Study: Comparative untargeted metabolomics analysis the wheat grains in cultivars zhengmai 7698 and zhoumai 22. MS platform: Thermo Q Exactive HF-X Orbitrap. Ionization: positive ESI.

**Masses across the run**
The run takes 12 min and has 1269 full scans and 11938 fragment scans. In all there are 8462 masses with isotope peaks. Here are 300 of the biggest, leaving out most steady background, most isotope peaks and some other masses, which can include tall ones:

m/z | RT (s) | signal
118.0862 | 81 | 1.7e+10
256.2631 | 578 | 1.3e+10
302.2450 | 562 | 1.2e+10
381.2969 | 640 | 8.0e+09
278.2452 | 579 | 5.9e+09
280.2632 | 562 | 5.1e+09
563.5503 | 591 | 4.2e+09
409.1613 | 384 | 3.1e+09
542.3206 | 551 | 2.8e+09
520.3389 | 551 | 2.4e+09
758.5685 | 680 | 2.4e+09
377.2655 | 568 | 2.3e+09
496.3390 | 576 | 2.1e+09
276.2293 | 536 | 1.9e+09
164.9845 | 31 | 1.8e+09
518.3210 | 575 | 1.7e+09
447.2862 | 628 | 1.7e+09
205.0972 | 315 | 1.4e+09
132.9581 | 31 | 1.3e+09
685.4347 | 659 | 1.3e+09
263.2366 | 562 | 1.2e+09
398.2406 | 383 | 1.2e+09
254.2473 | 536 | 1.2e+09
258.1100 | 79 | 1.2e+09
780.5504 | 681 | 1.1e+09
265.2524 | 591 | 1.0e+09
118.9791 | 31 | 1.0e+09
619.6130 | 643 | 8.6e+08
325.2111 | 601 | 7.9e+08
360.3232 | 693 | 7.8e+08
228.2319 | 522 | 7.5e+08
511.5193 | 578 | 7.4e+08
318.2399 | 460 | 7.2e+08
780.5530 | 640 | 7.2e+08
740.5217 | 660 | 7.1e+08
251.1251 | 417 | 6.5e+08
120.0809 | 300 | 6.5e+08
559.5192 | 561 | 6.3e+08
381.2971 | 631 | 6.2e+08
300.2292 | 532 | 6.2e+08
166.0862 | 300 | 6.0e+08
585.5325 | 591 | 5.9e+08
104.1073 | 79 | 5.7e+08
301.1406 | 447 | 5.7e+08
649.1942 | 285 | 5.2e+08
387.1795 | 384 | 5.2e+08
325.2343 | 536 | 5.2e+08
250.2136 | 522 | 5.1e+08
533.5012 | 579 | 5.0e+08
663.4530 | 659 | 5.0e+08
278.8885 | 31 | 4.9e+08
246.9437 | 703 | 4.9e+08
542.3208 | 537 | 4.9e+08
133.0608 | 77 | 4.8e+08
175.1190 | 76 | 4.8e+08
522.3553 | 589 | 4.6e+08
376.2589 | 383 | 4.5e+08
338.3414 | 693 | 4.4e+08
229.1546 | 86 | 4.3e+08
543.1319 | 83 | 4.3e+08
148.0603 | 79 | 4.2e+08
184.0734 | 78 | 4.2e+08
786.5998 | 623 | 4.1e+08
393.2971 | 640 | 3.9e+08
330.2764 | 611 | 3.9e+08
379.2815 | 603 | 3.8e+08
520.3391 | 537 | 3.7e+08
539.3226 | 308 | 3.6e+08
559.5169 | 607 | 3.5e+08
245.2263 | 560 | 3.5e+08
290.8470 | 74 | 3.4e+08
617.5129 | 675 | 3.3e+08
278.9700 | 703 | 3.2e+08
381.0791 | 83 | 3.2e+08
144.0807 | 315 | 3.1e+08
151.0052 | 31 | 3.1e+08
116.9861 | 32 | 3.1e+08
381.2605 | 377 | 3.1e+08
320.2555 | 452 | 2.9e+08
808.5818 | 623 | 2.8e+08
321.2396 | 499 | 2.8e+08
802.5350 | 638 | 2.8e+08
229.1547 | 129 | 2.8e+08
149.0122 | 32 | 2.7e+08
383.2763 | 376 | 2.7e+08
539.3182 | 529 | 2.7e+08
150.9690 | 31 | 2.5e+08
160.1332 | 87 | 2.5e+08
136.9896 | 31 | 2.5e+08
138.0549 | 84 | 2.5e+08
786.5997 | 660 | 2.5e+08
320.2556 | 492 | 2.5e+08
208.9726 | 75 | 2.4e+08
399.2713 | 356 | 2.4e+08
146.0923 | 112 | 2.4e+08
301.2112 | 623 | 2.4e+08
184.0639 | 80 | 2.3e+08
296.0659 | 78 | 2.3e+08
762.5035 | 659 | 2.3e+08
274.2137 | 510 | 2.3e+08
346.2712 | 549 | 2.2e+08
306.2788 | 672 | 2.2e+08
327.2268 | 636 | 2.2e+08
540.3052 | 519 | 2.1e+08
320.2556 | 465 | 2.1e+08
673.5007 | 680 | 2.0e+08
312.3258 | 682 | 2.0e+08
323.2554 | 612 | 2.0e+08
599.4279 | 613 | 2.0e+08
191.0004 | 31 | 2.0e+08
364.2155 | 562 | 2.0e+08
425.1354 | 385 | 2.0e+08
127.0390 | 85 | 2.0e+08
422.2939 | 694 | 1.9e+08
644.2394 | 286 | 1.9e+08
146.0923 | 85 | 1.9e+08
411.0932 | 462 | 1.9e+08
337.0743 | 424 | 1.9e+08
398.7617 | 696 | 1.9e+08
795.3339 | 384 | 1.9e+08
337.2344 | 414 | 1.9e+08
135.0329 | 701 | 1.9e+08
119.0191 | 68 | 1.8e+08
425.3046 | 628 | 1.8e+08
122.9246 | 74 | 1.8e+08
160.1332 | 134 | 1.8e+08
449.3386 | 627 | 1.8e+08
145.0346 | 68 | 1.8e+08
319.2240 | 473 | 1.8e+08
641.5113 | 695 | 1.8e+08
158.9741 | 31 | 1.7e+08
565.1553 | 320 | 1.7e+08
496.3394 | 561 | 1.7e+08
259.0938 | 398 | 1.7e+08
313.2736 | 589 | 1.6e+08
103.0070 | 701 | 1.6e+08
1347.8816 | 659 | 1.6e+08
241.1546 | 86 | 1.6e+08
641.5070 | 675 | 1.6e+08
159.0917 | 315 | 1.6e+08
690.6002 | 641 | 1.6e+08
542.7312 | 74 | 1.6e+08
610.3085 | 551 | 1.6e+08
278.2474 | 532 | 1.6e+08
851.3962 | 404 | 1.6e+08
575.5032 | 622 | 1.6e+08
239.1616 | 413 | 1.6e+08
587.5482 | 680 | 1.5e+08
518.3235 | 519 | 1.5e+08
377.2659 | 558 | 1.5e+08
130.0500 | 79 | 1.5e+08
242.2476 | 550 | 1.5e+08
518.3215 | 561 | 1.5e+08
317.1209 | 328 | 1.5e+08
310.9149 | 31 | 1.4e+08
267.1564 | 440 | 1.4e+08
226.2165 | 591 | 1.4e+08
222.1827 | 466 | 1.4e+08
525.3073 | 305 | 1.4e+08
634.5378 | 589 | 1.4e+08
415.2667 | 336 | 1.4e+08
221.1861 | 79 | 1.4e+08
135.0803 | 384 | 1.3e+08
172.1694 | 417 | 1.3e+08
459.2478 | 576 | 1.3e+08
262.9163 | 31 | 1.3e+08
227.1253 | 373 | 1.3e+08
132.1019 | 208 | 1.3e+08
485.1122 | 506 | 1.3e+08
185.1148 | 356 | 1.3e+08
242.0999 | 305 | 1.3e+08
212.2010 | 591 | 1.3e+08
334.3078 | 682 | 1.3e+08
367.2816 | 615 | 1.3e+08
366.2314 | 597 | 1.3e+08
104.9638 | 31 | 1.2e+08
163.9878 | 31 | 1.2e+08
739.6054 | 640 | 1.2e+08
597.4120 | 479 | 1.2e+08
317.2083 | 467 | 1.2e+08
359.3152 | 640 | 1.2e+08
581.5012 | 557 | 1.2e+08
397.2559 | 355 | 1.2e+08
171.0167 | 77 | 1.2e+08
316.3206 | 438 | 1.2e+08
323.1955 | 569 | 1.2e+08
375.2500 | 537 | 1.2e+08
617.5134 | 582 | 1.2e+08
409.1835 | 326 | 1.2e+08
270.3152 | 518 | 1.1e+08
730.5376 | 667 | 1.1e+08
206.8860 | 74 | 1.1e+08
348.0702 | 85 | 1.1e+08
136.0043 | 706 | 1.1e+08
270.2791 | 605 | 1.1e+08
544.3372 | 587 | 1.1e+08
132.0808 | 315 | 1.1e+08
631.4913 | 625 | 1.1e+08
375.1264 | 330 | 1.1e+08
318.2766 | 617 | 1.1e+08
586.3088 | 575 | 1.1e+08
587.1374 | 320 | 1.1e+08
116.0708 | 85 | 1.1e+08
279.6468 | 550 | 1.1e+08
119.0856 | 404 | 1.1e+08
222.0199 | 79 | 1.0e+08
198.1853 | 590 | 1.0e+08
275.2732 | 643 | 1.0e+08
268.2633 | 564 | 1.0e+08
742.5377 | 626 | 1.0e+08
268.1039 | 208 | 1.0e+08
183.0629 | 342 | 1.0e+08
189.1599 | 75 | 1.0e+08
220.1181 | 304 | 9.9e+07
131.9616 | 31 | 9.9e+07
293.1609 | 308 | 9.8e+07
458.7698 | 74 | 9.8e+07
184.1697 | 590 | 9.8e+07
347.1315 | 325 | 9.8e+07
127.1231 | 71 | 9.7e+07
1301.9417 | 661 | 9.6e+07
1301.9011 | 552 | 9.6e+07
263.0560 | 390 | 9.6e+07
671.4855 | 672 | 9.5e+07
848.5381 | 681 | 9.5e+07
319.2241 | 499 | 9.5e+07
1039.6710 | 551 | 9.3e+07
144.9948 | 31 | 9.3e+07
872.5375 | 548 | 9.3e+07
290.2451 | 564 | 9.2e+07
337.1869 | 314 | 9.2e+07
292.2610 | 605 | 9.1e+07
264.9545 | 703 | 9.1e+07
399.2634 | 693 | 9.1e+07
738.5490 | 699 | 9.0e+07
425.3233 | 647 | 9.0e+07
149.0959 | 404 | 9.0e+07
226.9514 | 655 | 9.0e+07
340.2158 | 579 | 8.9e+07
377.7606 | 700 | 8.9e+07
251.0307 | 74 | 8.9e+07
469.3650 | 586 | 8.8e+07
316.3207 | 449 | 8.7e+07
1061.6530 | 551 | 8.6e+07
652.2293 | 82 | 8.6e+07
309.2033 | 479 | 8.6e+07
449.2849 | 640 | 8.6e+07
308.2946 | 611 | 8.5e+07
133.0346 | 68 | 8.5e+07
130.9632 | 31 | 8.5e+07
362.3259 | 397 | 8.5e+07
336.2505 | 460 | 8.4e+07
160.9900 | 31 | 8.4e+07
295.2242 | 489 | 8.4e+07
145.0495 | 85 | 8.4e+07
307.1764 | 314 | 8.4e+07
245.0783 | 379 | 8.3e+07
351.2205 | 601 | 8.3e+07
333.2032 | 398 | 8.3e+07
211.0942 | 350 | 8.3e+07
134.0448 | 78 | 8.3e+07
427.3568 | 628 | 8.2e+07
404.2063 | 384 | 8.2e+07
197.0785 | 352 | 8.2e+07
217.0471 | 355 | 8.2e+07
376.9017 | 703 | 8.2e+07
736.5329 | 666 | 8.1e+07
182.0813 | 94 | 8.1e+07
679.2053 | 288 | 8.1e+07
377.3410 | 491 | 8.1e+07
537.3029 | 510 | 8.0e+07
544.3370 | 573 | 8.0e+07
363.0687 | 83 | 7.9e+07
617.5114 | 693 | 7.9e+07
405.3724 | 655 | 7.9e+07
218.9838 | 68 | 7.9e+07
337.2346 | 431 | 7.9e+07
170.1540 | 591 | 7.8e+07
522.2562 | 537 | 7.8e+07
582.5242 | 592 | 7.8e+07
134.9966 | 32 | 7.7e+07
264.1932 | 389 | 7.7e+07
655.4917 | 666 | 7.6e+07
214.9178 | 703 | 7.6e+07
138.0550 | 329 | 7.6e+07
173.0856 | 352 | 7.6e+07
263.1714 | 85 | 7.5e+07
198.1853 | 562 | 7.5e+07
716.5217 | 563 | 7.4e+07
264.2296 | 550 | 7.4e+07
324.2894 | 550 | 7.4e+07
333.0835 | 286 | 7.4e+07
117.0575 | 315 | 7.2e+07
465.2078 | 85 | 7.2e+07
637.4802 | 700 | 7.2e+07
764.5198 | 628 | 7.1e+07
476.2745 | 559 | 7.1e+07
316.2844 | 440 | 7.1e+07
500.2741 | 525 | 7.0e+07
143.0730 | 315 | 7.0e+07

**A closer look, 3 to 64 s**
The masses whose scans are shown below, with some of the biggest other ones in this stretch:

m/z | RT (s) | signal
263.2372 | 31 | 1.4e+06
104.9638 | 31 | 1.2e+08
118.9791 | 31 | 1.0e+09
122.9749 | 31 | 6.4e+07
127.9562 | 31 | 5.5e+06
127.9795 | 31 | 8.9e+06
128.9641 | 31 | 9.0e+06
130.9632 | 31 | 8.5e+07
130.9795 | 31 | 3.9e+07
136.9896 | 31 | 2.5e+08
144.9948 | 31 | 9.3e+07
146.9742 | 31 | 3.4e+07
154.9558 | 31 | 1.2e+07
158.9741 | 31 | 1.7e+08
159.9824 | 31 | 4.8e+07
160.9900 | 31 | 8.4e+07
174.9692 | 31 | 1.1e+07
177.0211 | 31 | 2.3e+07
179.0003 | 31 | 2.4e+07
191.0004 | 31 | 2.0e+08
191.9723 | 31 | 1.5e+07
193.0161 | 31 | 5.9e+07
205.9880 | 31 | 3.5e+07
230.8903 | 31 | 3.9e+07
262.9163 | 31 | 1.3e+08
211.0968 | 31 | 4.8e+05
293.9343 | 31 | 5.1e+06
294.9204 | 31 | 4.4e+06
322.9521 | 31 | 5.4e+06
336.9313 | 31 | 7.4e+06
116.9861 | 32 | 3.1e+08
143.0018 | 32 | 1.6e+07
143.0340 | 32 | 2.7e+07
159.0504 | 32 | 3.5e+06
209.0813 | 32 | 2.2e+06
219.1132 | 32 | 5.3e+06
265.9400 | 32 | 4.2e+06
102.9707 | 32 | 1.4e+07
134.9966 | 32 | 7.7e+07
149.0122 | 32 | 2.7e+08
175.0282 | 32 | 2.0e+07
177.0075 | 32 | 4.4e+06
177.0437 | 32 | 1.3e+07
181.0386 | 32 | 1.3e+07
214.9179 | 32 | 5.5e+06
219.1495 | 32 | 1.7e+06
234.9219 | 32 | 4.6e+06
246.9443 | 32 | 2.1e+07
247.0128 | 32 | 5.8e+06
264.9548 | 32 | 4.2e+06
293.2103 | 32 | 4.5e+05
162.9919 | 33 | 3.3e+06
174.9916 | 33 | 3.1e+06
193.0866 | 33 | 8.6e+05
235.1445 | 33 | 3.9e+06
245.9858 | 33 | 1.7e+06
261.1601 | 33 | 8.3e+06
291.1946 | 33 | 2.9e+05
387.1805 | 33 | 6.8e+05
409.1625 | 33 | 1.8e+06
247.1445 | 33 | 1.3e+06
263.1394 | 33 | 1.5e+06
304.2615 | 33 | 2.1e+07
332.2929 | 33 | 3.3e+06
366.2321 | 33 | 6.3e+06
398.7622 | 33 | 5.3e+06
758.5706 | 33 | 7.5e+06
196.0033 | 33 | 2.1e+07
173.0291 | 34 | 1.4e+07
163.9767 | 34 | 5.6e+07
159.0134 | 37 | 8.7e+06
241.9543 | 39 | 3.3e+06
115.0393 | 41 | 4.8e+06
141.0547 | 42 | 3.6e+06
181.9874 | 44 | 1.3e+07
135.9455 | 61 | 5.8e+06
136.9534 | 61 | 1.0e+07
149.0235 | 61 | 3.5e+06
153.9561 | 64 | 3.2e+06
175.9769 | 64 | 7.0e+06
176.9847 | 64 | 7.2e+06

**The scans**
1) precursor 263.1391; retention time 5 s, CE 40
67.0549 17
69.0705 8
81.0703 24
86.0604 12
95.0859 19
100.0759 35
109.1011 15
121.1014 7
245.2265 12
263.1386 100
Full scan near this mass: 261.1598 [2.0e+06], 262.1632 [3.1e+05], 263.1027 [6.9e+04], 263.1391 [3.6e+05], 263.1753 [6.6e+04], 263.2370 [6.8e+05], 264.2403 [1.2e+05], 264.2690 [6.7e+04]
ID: Likely formula C14H18N2O3 ([M+H]+, ion C14H19N2O3+). This scan alone may not settle the call. The spectrum may be mixed.
Fragment ions: 263.1386 = precursor; 121.1014 = C9H13+; 109.1011 = C8H13+; 100.0759 = C5H10NO+; 95.0859 = C7H11+; 86.0604 = C4H8NO+; 81.0703 = C6H9+; 69.0705 = C5H9+; 67.0549 = C5H7+

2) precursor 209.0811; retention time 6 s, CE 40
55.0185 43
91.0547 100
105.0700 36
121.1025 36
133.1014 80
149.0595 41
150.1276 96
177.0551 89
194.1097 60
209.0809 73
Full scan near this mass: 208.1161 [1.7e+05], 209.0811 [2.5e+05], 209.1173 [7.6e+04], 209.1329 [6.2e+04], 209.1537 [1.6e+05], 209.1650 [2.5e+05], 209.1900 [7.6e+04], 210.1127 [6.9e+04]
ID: The ion is C11H13O4+.
Fragment ions: 209.0809 = precursor; 177.0551 = C10H9O3+; 149.0595 = C9H9O2+; 121.1025 = C9H13+; 105.0700 = C8H9+; 91.0547 = C7H7+; 55.0185 = C3H3O+
Candidates for C11H12O4 [M+H]+, with the chance of each: Sinapaldehyde, COc1cc(C=CC=O)cc(OC)c1O, p=6%; Methyl ferulate, COC(=O)C=Cc1ccc(O)c(OC)c1, p=5%; other, p=89%

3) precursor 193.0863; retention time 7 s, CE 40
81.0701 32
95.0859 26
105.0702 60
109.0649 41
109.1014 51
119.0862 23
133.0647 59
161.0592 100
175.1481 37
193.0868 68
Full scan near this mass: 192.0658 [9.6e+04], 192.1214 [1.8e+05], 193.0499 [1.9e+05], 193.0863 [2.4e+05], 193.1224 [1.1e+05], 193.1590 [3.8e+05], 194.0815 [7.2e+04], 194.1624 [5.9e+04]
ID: The ion is C11H13O3+.
Fragment ions: 193.0868 = precursor; 161.0592 = C10H9O2+; 133.0647 = C9H9O+; 119.0862 = C9H11+; 109.1014 = C8H13+; 109.0649 = C7H9O+; 105.0702 = C8H9+; 95.0859 = C7H11+; 81.0701 = C6H9+

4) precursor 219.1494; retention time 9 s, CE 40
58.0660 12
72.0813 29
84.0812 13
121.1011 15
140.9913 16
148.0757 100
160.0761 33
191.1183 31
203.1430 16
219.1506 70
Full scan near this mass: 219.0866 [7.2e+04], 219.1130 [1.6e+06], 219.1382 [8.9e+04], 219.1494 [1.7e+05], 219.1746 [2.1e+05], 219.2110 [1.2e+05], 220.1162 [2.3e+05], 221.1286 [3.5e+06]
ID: Likely formula C13H18N2O ([M+H]+, ion C13H19N2O+).
Fragment ions: 219.1506 = precursor; 191.1183 = C11H15N2O+; 160.0761 = C10H10NO+; 148.0757 = C9H10NO+; 121.1011 = C9H13+; 84.0812 = C5H10N+; 72.0813 = C4H10N+; 58.0660 = C3H8N+
Candidates for C13H18N2O [M+H]+, with the chance of each: CCN1CC2CC(C1)c1cccc(=O)n1C2, p=10%; other, p=90%

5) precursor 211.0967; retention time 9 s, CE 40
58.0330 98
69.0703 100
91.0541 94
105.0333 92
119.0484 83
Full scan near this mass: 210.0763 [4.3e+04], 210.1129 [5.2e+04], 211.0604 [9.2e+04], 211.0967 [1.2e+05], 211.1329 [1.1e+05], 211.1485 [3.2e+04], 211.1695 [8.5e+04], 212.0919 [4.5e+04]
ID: The ion is C11H15O4+.
Fragment ions: 105.0333 = C7H5O+; 91.0541 = C7H7+; 69.0703 = C5H9+
Candidates for C11H14O4 [M+H]+, with the chance of each: Dimethyl carbate, COC(=O)C1C2C=CC(C2)C1C(=O)OC, p=41%; dimethyl non-2-en-4-ynedioate, COC(=O)C=CC#CCCCC(=O)OC, p=13%; 2,4-dihydroxy-3-methoxy-1-phenylbutan-1-one, COC(CO)C(O)C(=O)c1ccccc1, p=3%; other, p=43%

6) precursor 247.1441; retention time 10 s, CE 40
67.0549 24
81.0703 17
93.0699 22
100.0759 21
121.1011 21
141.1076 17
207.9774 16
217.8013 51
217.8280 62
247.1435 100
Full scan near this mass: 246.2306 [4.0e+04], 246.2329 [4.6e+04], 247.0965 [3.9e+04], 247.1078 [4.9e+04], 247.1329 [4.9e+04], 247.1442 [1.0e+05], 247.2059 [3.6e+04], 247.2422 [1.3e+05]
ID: Ion formula probably C14H19N2O2+. This scan alone may not settle the call. The spectrum may be mixed.

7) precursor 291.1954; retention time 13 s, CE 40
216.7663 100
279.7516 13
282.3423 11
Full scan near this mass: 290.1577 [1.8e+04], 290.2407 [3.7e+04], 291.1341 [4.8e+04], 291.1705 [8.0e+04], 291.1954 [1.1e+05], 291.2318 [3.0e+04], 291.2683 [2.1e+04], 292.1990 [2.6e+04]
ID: Ion formula probably C18H27O3+. Some main peaks are unassigned, so the spectrum may be mixed. The spectrum may be mixed.

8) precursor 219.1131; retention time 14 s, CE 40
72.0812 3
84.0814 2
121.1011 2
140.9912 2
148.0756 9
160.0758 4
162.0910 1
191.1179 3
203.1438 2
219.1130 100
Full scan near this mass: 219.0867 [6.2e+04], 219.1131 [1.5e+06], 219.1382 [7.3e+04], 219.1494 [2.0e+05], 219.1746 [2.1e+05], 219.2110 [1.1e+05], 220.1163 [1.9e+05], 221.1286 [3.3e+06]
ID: Tentatively N-Formylcytisine, O=CN1CC2CC(C1)c1cccc(=O)n1C2 (C12H14N2O2, [M+H]+).
Fragment ions: 219.1130 = precursor; 191.1179 = C11H15N2O+; 162.0910 = C10H12NO+; 160.0758 = C10H10NO+; 148.0756 = C9H10NO+; 121.1011 = C9H13+; 84.0814 = C5H10N+; 72.0812 = C4H10N+
Candidates for C12H14N2O2 [M+H]+, with the chance of each: N-Formylcytisine, O=CN1CC2CC(C1)c1cccc(=O)n1C2, p=54%; O=CN1CC2Cc3cccc(=O)n3C(C2)C1, p=4%; other, p=42%

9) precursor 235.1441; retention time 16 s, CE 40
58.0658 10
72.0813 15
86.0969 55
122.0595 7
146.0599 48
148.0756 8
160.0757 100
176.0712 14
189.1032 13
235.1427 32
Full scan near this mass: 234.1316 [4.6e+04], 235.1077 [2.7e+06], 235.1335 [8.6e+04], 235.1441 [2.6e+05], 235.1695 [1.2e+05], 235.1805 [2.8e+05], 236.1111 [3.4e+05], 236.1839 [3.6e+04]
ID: Tentatively CC(O)CNCCc1c[nH]c2ccc(O)cc12 (C13H18N2O2, [M+H]+). Likely class: Indoles and derivatives. The spectrum may be mixed.
Fragment ions: 235.1427 = precursor; 189.1032 = C11H13N2O+; 176.0712 = C10H10NO2+; 160.0757 = C10H10NO+; 148.0756 = C9H10NO+; 146.0599 = C9H8NO+; 122.0595 = C7H8NO+; 86.0969 = C5H12N+; 72.0813 = C4H10N+; 58.0658 = C3H8N+
Candidates for C13H18N2O2 [M+H]+, with the chance of each: CC(O)CNCCc1c[nH]c2ccc(O)cc12, p=53%; CC(CO)NCCc1c[nH]c2ccc(O)cc12, p=4%; other, p=43%

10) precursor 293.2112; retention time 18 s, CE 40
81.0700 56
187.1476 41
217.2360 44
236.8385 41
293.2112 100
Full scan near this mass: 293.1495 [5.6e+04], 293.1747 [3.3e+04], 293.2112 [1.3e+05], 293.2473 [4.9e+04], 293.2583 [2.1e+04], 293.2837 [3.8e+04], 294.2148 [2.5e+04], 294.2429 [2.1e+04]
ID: Ion formula probably C18H29O3+. The spectrum may be mixed.
Fragment ions: 293.2112 = precursor; 187.1476 = C14H19+; 81.0700 = C6H9+

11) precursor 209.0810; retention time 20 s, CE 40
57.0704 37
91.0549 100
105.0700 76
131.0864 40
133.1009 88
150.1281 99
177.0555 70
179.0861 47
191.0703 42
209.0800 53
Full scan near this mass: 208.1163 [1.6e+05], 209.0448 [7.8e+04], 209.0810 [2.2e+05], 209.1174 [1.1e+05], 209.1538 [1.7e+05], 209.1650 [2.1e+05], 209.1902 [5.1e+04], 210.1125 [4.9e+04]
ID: Ion formula probably C11H13O4+. The spectrum may be mixed.
Fragment ions: 209.0800 = precursor; 191.0703 = C11H11O3+; 177.0555 = C10H9O3+; 131.0864 = C10H11+; 105.0700 = C8H9+; 91.0549 = C7H7+; 57.0704 = C4H9+

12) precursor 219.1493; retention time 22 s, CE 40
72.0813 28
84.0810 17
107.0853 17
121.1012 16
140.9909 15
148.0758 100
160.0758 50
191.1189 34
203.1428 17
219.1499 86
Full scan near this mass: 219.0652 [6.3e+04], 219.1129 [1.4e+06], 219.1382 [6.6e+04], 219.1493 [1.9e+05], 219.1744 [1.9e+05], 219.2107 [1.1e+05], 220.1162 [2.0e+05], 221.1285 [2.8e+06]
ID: Likely formula C13H18N2O ([M+H]+, ion C13H19N2O+).
Fragment ions: 219.1499 = precursor; 191.1189 = C11H15N2O+; 160.0758 = C10H10NO+; 148.0758 = C9H10NO+; 121.1012 = C9H13+; 107.0853 = C8H11+; 84.0810 = C5H10N+; 72.0813 = C4H10N+
Candidates for C13H18N2O [M+H]+, with the chance of each: CCN1CC2CC(C1)c1cccc(=O)n1C2, p=10%; other, p=90%

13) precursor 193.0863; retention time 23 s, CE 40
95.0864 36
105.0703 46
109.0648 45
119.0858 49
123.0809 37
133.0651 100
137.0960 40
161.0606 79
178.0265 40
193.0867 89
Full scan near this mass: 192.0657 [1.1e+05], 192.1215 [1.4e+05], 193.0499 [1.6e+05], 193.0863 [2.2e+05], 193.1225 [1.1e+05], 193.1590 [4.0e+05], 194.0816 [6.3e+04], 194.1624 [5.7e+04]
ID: The ion is C11H13O3+.
Fragment ions: 193.0867 = precursor; 161.0606 = C10H9O2+; 137.0960 = C9H13O+; 133.0651 = C9H9O+; 123.0809 = C8H11O+; 119.0858 = C9H11+; 109.0648 = C7H9O+; 105.0703 = C8H9+; 95.0864 = C7H11+

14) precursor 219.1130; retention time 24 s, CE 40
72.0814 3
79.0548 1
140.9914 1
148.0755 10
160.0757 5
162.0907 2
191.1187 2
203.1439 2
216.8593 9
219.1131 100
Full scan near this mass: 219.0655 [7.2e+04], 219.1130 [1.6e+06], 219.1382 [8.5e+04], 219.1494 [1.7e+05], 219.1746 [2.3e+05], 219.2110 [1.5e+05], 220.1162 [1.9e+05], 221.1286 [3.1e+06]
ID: Tentatively N-Formylcytisine, O=CN1CC2CC(C1)c1cccc(=O)n1C2 (C12H14N2O2, [M+H]+).
Fragment ions: 219.1131 = precursor; 191.1187 = C11H15N2O+; 160.0757 = C10H10NO+; 148.0755 = C9H10NO+; 79.0548 = C6H7+; 72.0814 = C4H10N+
Candidates for C12H14N2O2 [M+H]+, with the chance of each: N-Formylcytisine, O=CN1CC2CC(C1)c1cccc(=O)n1C2, p=52%; O=CN1CC2Cc3cccc(=O)n3C(C2)C1, p=4%; other, p=44%

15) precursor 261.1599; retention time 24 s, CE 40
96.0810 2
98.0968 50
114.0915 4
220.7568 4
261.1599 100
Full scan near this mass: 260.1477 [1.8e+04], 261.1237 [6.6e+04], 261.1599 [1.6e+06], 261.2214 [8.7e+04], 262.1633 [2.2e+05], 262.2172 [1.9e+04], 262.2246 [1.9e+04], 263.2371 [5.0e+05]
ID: Likely formula C15H20N2O2 ([M+H]+, ion C15H21N2O2+).
Fragment ions: 261.1599 = precursor; 114.0915 = C6H12NO+; 98.0968 = C6H12N+
Candidates for C15H20N2O2 [M+H]+, with the chance of each: Baptifoline, O=c1cccc2n1CC1CC2CN2CCC(O)CC12, p=10%; O=c1cccc2n1CC1CC2CN2CCCCC12O, p=6%; other, p=84%

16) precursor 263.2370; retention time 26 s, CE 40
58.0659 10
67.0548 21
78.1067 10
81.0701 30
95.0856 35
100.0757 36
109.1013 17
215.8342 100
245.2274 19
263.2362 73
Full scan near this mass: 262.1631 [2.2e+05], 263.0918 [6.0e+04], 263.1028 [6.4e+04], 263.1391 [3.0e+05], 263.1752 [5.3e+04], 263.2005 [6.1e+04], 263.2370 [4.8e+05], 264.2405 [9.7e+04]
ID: Ion formula probably C18H31O+. The spectrum may be mixed.

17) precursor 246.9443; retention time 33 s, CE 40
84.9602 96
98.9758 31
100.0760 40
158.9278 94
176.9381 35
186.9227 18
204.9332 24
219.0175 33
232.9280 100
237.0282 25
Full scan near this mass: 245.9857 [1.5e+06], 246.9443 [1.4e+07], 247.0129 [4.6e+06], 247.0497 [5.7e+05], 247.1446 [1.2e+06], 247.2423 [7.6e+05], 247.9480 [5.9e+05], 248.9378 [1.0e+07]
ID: Reads as inorganic or metal-containing ion.

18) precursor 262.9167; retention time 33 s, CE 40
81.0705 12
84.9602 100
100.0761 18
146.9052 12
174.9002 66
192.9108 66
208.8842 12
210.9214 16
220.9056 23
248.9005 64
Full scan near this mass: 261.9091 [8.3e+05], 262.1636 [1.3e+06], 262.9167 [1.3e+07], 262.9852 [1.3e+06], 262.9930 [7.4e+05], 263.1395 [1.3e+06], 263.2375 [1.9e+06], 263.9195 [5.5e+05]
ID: Reads as inorganic or metal-containing ion.

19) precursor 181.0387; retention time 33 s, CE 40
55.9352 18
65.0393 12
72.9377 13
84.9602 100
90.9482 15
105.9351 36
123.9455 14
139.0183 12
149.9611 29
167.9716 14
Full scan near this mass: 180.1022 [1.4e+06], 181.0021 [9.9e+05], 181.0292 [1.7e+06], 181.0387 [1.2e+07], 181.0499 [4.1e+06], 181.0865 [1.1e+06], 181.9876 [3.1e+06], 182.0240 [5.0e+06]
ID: Reads as metal adduct ion.

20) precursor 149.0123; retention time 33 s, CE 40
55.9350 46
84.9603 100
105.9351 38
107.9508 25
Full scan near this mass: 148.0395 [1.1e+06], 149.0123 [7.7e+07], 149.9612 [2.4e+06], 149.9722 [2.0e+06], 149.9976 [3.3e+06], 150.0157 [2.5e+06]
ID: Reads as inorganic or metal-containing ion.

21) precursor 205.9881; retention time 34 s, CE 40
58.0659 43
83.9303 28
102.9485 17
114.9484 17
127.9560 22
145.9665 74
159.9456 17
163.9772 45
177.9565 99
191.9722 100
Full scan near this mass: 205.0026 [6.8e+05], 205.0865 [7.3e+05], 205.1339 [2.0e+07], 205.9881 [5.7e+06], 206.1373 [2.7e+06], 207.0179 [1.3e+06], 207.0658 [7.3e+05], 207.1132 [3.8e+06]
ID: Reads as inorganic or metal-containing ion.

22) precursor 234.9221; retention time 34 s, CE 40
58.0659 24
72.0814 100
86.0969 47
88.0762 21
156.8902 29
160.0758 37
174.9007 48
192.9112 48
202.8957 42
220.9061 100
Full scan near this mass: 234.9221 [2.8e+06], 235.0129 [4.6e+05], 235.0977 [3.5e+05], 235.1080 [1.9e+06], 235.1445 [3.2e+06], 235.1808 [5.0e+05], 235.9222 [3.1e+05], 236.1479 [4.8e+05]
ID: Reads as inorganic or metal-containing ion. The spectrum may be mixed.

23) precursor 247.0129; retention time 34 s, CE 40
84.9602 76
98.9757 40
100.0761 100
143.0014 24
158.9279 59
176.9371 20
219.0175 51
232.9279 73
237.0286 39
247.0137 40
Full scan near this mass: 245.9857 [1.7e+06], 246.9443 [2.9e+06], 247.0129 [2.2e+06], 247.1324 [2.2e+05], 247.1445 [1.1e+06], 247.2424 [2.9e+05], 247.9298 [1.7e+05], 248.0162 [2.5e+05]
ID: Reads as inorganic or metal-containing ion. This scan alone may not settle the call. The spectrum may be mixed.

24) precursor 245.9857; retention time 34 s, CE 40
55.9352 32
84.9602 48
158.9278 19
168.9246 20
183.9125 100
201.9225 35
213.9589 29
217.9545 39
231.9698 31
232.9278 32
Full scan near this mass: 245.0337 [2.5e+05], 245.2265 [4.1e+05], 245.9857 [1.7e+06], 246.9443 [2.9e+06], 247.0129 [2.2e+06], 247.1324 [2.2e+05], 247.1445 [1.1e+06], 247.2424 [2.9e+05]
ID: Reads as inorganic or metal-containing ion.

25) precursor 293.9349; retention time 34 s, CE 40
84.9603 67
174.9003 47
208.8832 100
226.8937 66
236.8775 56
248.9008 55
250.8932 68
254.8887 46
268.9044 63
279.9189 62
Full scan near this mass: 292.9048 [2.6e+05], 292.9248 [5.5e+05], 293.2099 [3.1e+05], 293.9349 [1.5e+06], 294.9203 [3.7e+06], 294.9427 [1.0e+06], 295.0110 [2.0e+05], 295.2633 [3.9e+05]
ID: Reads as inorganic or metal-containing ion.

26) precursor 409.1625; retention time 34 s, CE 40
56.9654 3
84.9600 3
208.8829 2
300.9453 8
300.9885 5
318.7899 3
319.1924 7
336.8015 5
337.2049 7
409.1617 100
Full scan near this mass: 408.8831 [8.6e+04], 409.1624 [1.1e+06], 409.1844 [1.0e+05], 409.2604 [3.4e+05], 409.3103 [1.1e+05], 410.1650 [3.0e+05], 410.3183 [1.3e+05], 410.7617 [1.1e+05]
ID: Ion formula probably C22H26NaO6+. Another ion of the same compound would help confirm this.

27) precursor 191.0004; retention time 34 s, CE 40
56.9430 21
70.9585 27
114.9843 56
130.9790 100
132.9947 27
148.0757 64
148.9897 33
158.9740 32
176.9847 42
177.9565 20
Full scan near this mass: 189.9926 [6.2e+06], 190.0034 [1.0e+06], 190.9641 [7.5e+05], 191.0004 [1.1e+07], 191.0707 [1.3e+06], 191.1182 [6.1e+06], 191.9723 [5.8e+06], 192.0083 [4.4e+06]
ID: Reads as inorganic or metal-containing ion.

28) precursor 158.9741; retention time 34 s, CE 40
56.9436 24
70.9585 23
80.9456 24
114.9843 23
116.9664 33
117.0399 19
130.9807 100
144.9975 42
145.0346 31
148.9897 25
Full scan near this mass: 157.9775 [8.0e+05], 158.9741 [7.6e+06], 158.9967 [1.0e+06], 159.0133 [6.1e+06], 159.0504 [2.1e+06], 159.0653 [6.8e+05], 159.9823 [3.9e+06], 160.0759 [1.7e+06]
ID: Reads as inorganic or metal-containing ion. The spectrum may be mixed.

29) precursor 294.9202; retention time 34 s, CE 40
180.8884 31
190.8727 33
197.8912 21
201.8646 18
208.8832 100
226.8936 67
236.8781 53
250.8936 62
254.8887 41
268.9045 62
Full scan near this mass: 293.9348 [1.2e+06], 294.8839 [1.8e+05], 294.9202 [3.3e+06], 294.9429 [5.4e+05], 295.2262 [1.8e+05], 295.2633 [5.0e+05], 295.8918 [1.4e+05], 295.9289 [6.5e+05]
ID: Reads as inorganic or metal-containing ion.

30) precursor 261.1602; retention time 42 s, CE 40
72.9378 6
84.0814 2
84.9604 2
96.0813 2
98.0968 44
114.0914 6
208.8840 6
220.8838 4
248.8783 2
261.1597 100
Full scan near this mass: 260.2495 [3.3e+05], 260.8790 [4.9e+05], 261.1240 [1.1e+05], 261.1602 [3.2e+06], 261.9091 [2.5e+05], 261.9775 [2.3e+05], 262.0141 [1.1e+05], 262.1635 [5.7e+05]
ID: Reads as inorganic or metal-containing ion. This scan alone may not settle the call.

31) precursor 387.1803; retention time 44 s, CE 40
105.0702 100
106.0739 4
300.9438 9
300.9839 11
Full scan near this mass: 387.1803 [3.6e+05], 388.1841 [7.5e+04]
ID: Ion formula probably C22H27O6+.
Fragment ions: 105.0702 = C8H9+
Candidates for C22H26O6 [M+H]+, with the chance of each: Cc1ccc(C2OC3COC(c4ccc(C)cc4)OC3C(C(O)CO)O2)cc1, p=48%; other, p=52%

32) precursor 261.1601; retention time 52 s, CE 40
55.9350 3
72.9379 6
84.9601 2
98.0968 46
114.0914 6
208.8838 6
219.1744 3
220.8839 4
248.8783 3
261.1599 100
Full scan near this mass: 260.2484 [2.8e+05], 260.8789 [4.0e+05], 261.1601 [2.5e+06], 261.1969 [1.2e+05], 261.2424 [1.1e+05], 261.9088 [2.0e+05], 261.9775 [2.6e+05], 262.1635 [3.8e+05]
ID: Formula candidates: C15H21N2O2+ 0.76. If right, neutral C15H20N2O2, [M+H]+. Under C15H21N2O2+: fragment formulas: 114.0914 C6H12NO+, 98.0968 C6H12N+. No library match.

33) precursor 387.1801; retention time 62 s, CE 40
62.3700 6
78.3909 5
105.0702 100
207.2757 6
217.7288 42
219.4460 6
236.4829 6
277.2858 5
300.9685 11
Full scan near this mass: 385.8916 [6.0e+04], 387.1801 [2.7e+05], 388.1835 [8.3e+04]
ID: Ion formula probably C22H27O6+.
Fragment ions: 105.0702 = C8H9+

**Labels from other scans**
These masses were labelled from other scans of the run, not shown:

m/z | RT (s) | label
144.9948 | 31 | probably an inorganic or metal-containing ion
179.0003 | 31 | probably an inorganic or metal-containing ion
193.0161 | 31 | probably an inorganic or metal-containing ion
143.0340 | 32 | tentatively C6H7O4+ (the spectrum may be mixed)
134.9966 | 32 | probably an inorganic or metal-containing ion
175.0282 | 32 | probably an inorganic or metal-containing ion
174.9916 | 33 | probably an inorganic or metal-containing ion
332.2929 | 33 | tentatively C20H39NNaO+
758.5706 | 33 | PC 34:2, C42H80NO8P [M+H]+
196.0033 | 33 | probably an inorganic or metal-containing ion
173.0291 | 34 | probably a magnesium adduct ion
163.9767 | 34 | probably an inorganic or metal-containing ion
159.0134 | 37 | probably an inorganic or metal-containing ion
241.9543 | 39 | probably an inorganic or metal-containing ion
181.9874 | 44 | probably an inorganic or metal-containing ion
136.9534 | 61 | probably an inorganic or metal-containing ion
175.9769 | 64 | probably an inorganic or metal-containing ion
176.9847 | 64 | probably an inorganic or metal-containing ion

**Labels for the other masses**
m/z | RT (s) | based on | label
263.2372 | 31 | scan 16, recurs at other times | tentatively C18H31O+ (the spectrum may be mixed) (perhaps background, or a peak's tail)
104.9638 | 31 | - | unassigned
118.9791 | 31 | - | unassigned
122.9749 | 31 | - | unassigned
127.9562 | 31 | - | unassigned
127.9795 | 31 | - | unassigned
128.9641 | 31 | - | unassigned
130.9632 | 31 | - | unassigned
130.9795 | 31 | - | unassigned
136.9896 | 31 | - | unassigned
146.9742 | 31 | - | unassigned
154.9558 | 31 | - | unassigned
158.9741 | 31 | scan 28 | probably an inorganic or metal-containing ion
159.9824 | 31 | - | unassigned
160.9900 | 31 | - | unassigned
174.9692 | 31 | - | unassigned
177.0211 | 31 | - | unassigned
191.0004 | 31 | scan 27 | probably an inorganic or metal-containing ion
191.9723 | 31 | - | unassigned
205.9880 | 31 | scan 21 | probably an inorganic or metal-containing ion
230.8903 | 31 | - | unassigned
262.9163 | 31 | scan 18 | probably an inorganic or metal-containing ion
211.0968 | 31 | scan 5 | C11H15O4+
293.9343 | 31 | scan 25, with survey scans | probably an isotope peak of 291.9338
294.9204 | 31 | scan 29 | probably an inorganic or metal-containing ion
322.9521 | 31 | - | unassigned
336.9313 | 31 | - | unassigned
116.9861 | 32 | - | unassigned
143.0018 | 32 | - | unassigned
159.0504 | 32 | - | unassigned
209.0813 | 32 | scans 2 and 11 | C11H13O4+
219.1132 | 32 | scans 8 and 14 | tentatively N-Formylcytisine, C12H14N2O2 [M+H]+
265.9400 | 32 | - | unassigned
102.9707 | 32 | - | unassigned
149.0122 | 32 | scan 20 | probably an inorganic or metal-containing ion
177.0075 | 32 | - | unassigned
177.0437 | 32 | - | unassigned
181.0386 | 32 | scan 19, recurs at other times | probably a metal adduct ion (perhaps background, or a peak's tail)
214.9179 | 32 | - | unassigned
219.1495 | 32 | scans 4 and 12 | probably C13H18N2O [M+H]+
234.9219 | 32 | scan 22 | probably an inorganic or metal-containing ion
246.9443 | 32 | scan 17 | probably an inorganic or metal-containing ion
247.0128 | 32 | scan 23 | probably an inorganic or metal-containing ion
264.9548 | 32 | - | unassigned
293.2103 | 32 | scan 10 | tentatively C18H29O3+ (the spectrum may be mixed)
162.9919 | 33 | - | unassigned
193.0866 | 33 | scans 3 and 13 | C11H13O3+
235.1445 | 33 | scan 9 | tentatively CC(O)CNCCc1c[nH]c2ccc(O)cc12, C13H18N2O2 [M+H]+ (the spectrum may be mixed)
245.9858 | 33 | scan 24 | probably an inorganic or metal-containing ion
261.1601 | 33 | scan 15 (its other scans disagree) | probably C15H20N2O2 [M+H]+
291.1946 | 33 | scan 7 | tentatively C18H27O3+ (the spectrum may be mixed)
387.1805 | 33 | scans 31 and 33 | tentatively C22H27O6+
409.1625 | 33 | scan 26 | tentatively C22H26NaO6+
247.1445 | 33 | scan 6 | tentatively C14H19N2O2+ (the spectrum may be mixed)
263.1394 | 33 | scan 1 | probably C14H18N2O3 [M+H]+ (the spectrum may be mixed)
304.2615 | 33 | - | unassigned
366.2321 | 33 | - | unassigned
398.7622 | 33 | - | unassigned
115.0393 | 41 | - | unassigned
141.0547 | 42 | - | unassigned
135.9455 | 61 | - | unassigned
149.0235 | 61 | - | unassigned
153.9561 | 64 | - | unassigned